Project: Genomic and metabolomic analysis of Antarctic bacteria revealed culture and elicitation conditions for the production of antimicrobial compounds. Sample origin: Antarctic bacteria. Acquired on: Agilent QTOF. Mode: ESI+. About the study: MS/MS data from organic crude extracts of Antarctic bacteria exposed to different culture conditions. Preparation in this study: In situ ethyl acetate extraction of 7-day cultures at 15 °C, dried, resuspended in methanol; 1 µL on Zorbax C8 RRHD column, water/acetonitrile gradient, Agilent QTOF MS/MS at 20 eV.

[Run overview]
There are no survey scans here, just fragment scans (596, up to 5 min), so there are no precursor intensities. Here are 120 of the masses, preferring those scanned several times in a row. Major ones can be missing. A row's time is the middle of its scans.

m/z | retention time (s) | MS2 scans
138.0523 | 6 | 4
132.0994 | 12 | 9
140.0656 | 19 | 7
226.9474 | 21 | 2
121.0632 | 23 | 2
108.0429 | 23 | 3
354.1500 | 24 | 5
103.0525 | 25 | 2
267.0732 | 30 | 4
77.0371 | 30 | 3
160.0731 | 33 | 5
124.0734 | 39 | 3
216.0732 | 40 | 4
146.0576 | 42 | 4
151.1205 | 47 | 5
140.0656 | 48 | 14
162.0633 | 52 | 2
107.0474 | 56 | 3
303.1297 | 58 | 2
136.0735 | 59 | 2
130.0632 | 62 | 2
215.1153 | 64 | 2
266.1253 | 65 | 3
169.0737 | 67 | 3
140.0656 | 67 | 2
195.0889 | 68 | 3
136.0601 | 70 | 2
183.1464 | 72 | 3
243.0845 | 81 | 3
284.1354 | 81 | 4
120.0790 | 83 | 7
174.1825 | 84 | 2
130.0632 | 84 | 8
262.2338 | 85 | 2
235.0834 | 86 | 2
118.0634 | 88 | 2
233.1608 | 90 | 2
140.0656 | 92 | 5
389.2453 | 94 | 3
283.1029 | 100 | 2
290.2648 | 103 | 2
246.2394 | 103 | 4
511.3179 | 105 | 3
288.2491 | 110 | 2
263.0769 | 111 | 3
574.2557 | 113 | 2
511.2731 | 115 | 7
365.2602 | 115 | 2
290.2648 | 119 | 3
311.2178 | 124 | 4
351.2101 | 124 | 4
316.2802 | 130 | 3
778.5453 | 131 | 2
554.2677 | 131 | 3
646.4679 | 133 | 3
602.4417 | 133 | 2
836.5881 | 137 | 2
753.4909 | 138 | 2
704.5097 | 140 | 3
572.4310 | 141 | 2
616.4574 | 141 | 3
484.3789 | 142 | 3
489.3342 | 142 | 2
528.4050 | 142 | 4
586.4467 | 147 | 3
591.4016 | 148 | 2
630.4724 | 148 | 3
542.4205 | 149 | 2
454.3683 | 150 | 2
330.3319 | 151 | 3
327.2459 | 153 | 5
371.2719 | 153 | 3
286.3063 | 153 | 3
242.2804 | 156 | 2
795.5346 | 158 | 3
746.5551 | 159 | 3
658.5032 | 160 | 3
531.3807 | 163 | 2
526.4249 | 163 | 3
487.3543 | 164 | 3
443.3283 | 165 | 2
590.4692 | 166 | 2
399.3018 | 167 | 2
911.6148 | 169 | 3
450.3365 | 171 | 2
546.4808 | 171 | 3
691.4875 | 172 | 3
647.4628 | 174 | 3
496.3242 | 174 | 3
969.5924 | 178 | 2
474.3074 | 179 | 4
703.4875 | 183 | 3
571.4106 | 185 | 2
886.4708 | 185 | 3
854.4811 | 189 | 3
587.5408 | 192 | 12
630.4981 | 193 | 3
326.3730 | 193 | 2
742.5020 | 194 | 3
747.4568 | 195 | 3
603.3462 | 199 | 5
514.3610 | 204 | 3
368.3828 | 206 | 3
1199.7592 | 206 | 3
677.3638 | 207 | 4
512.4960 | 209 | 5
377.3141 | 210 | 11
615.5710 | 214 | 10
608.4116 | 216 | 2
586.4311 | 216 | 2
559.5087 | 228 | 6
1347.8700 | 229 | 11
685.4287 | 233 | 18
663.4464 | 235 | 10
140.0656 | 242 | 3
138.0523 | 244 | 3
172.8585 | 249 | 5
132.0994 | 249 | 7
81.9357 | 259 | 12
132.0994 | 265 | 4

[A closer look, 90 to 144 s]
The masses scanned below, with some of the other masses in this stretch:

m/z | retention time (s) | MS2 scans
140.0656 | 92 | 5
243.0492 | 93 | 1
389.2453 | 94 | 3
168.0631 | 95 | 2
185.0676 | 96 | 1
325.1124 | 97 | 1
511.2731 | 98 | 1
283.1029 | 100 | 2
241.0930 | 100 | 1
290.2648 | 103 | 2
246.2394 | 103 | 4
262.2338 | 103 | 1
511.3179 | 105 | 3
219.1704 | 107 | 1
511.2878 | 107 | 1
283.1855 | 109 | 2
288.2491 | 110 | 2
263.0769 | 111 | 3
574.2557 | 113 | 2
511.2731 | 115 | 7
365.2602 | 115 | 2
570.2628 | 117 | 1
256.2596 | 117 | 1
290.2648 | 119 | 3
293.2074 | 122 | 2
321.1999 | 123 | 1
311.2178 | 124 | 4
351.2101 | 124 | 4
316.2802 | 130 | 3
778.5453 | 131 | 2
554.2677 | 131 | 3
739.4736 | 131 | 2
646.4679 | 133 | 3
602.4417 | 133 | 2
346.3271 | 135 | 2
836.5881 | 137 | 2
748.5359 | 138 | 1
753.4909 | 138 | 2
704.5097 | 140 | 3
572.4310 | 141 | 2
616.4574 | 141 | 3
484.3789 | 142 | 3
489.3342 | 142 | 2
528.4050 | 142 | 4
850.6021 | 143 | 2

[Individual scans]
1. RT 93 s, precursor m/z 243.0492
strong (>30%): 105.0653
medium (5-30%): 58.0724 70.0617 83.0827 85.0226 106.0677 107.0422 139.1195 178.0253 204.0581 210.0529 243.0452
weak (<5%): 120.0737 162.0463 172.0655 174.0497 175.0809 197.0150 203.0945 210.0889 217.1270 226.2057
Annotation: Best ion formula, uncertain: C14H8N2NaO+. This ion alone may not settle the call. Some main peaks are unassigned, so the spectrum may be mixed.

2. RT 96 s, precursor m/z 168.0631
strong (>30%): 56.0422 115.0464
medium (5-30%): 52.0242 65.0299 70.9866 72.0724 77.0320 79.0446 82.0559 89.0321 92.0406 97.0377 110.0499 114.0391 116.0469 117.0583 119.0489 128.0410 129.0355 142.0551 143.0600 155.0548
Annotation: Best ion formula, uncertain: C8H10NO3+. This scan alone may not settle the call. Some main peaks are unassigned, so the spectrum may be mixed.

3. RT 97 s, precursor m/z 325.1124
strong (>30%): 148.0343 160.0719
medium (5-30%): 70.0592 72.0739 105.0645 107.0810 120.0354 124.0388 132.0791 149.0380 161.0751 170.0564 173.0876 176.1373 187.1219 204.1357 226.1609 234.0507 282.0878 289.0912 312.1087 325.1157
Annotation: Neutral losses: 2 H2O to 289.0912. Low-mass fragments fit 105.0645 C3H9N2O2+. No confident formula. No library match.

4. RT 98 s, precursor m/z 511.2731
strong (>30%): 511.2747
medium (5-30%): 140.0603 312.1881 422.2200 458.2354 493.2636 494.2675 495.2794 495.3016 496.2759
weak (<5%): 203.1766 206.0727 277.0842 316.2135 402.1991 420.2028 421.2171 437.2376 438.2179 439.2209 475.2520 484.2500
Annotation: Best formula C33H35FN2O2 as [M+H]+; not identified further.
Peak assignments: m/z 203.1766 C10H23N2O2+; m/z 421.2171 C30H29O2+ (loss of C3H7FN2); m/z 437.2376 C30H30FN2+ (loss of C3H6O2); m/z 438.2179 C30H29FNO+ (loss of C3H7NO); m/z 439.2209 C29H28FN2O+ (loss of C4H8O); m/z 475.2520 C33H32FN2+ (loss of 2 H2O); m/z 493.2636 C33H34FN2O+ (loss of H2O); m/z 511.2747 precursor

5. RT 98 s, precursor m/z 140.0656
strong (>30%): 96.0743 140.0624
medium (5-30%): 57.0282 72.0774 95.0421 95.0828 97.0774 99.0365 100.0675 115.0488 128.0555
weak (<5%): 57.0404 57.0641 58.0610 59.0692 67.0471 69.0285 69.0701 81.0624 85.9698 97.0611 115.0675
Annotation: Low-mass fragments fit 69.0701 C5H9+. No confident formula. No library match.

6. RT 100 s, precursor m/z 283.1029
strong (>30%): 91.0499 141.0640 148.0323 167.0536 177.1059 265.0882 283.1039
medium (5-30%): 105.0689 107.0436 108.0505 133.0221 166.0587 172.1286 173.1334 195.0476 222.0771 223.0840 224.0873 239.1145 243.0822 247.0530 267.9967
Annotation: Neutral losses: CO2 to 239.1145, C2H4O2 to 223.0840. No confident formula. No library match.

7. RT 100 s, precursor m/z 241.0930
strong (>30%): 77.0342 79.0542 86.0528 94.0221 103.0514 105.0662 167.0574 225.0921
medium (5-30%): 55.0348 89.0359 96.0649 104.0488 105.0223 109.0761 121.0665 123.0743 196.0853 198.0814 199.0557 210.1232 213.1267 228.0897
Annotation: Low-mass fragments fit 109.0761 C6H9N2+, 79.0542 C6H7+. No confident formula. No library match.

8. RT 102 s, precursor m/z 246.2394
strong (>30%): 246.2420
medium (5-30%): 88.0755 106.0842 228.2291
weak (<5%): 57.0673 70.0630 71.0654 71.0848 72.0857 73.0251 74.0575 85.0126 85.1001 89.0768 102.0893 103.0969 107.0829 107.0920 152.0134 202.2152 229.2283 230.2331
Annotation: Best ion formula, uncertain: C14H32NO2+. This scan alone may not settle the call.

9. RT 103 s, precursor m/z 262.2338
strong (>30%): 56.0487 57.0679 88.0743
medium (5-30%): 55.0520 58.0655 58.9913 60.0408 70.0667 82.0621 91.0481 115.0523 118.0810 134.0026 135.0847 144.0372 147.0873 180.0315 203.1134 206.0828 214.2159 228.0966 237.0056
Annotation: Best ion formula, uncertain: C14H32NO3+. This scan alone may not settle the call. Some main peaks are unassigned, so the spectrum may be mixed.

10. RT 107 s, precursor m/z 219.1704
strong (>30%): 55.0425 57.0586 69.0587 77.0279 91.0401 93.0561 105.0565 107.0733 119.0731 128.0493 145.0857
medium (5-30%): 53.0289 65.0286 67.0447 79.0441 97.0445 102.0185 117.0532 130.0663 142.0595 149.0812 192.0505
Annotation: Low-mass fragments fit 117.0532 C5H9O3+. No confident formula. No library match.

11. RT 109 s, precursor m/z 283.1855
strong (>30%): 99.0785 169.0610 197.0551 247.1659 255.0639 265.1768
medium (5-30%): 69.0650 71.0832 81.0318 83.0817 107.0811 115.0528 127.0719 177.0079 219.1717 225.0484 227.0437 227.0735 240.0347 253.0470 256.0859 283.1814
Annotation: Neutral losses: H2O to 265.1768, 2 H2O to 247.1659, CH2O2 + H2O to 219.1717. No confident formula. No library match.

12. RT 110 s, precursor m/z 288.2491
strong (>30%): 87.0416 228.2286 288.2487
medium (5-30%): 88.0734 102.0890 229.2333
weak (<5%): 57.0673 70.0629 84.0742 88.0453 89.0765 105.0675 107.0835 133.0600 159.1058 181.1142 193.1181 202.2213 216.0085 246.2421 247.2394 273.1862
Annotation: The ion is C16H34NO3+. This scan alone may not settle the call. Some main peaks are unassigned, so the spectrum may be mixed.

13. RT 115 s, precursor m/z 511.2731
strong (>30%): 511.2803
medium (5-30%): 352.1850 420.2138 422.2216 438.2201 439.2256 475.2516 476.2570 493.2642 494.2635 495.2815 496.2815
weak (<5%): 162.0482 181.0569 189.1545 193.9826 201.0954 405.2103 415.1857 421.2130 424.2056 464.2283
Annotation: Neutral losses: H2O to 493.2642, 2 H2O to 475.2516, C3H9NO2 to 420.2138. No confident formula. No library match.

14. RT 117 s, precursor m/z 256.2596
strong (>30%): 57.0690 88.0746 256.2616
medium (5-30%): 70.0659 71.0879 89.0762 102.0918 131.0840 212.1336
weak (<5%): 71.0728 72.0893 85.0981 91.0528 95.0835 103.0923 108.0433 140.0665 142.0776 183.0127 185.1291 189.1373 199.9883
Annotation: Ion C16H34NO+, likely [M+H]+ of C16H33NO; structure open. (p = 0.75).
Peak assignments: m/z 57.0690 C4H9+; m/z 70.0659 C4H8N+; m/z 88.0746 C4H10NO+; m/z 102.0918 C5H12NO+; m/z 256.2616 precursor

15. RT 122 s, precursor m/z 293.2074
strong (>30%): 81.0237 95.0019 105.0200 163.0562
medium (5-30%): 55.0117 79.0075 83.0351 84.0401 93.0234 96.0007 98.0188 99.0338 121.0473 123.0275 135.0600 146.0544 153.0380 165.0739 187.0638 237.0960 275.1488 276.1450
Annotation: Best ion formula, uncertain: C18H29O3+. This scan alone may not settle the call. Some main peaks are unassigned, so the spectrum may be mixed.

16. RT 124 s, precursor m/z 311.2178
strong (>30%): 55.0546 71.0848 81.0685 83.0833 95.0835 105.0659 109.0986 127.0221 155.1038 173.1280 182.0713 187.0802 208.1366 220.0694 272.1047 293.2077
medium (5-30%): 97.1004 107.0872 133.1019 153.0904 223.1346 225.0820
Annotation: Best ion formula, uncertain: C18H31O4+. This scan alone may not settle the call. Some main peaks are unassigned, so the spectrum may be mixed.

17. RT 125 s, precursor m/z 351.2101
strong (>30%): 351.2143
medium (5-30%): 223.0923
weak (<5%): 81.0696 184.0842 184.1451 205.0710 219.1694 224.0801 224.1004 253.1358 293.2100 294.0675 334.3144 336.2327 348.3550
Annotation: Neutral losses: C5H8O4 to 219.1694. Candidate ion formulas, none certain: C15H31N2O7+ 0.09. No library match.

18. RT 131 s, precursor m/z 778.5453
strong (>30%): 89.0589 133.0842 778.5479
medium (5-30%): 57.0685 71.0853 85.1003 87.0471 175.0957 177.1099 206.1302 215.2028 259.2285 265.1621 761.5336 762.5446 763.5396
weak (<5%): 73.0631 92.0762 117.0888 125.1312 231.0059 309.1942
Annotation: Low-mass fragments fit 125.1312 C9H17+, 89.0589 C4H9O2+, 85.1003 C6H13+, 71.0853 C5H11+, 57.0685 C4H9+. No confident formula. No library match.

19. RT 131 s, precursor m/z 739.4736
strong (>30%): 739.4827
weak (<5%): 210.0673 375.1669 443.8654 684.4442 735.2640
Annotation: Best ion formula, uncertain: C35H72NaO14+. This ion alone may not settle the call. (p = 0.72)

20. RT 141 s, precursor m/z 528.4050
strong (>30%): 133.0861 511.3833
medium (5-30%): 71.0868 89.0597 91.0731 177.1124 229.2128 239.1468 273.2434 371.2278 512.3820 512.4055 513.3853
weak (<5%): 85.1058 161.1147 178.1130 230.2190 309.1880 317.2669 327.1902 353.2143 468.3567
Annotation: The ion is C26H58NO9+. (p = 1.00). Class: Organooxygen compounds.
Peak assignments: m/z 71.0868 C5H11+; m/z 89.0597 C4H9O2+; m/z 133.0861 C6H13O3+; m/z 177.1124 C8H17O4+; m/z 239.1468 C10H23O6+; m/z 273.2434 C16H33O3+; m/z 371.2278 C16H35O9+; m/z 511.3833 C26H55O9+ (loss of NH3); m/z 512.3820 C25H54NO9+ (loss of CH4)

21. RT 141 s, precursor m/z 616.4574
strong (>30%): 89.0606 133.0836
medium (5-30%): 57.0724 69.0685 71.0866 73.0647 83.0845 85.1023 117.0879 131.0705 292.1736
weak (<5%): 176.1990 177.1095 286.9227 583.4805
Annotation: Ion C30H66NO11+, likely [M+NH4]+ of C30H62O11; structure open. (p = 0.96). Class: Organooxygen compounds.
Peak assignments: m/z 69.0685 C5H9+; m/z 71.0866 C5H11+; m/z 73.0647 C4H9O+; m/z 83.0845 C6H11+; m/z 85.1023 C6H13+; m/z 89.0606 C4H9O2+; m/z 131.0705 C6H11O3+; m/z 292.1736 C13H26NO6+
Chance of each structure for C30H62O11 [M+NH4]+: CCCCCCCCCCOCCOCCOCCOCCOCCOCCOCCOCCOCCOCCO 46%; something else 54%

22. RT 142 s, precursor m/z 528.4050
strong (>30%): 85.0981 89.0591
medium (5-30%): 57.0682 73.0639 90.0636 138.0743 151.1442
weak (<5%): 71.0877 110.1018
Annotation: Ion C26H58NO9+, likely [M+NH4]+ of C26H54O9; structure open. (p = 0.94). Class: Organooxygen compounds.
Peak assignments: m/z 57.0682 C4H9+; m/z 73.0639 C4H9O+; m/z 89.0591 C4H9O2+
Chance of each structure for C26H54O9 [M+NH4]+: CCCCCCCCCCOCCOCCOCCOCCOCCOCCOCCOCCO 51%; something else 49%

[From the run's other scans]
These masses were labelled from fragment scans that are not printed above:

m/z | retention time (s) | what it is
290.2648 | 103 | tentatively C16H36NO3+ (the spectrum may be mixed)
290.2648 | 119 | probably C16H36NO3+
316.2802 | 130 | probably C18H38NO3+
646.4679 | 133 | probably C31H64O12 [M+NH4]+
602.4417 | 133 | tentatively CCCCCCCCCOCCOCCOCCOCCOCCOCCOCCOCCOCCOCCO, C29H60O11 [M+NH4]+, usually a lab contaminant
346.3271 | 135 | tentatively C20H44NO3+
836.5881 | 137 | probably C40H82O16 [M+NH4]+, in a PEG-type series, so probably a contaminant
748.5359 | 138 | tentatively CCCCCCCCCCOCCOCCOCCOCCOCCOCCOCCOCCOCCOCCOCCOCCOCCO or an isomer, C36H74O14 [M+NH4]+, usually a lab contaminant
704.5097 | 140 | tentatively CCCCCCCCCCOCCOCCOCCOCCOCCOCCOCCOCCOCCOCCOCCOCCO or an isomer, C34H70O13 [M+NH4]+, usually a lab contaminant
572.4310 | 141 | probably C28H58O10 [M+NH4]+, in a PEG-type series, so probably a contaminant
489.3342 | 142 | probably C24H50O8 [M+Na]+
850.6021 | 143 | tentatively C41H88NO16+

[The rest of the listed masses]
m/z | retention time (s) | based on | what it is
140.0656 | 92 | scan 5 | unlabelled
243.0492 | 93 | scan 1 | tentatively C14H8N2NaO+ (the spectrum may be mixed)
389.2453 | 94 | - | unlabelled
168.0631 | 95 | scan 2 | tentatively C8H10NO3+ (the spectrum may be mixed)
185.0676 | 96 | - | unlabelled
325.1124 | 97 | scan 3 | unlabelled
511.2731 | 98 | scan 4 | probably C33H35FN2O2 [M+H]+
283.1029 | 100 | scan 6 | unlabelled
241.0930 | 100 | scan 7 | unlabelled
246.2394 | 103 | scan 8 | tentatively C14H32NO2+
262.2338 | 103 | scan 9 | tentatively C14H32NO3+ (the spectrum may be mixed)
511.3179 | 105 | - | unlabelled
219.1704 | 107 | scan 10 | unlabelled
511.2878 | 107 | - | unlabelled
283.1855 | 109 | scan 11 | unlabelled
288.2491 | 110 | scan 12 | probably C16H34NO3+ (the spectrum may be mixed)
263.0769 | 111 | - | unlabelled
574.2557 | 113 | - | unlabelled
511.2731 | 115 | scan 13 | unlabelled
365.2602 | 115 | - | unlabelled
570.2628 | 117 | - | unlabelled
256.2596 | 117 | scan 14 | probably C16H33NO [M+H]+
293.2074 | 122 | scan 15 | tentatively C18H29O3+ (the spectrum may be mixed)
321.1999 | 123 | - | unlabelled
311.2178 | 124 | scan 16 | tentatively C18H31O4+ (the spectrum may be mixed)
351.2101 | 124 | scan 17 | unlabelled
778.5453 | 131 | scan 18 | unlabelled
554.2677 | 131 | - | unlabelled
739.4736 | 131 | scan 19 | tentatively C35H72NaO14+
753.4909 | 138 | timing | probably [M+Na]+ of the molecule that gives 748.5359 (C36H74O14), usually a lab contaminant
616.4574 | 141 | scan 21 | probably C30H62O11 [M+NH4]+, in a PEG-type series, so probably a contaminant
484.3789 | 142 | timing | probably [M+NH4]+ of the molecule that gives 489.3342 (C24H50O8)
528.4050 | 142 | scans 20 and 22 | probably C26H54O9 [M+NH4]+, in a PEG-type series, so probably a contaminant

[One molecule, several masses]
- At 138 s, 2 masses probably come from one molecule, tentatively CCCCCCCCCCOCCOCCOCCOCCOCCOCCOCCOCCOCCOCCOCCOCCOCCO or an isomer (C36H74O14), usually a lab contaminant: 748.5359 [M+NH4]+ and 753.4909 [M+Na]+.
- At 142 s, 2 masses probably come from one molecule, C24H50O8: 489.3342 [M+Na]+ and 484.3789 [M+NH4]+.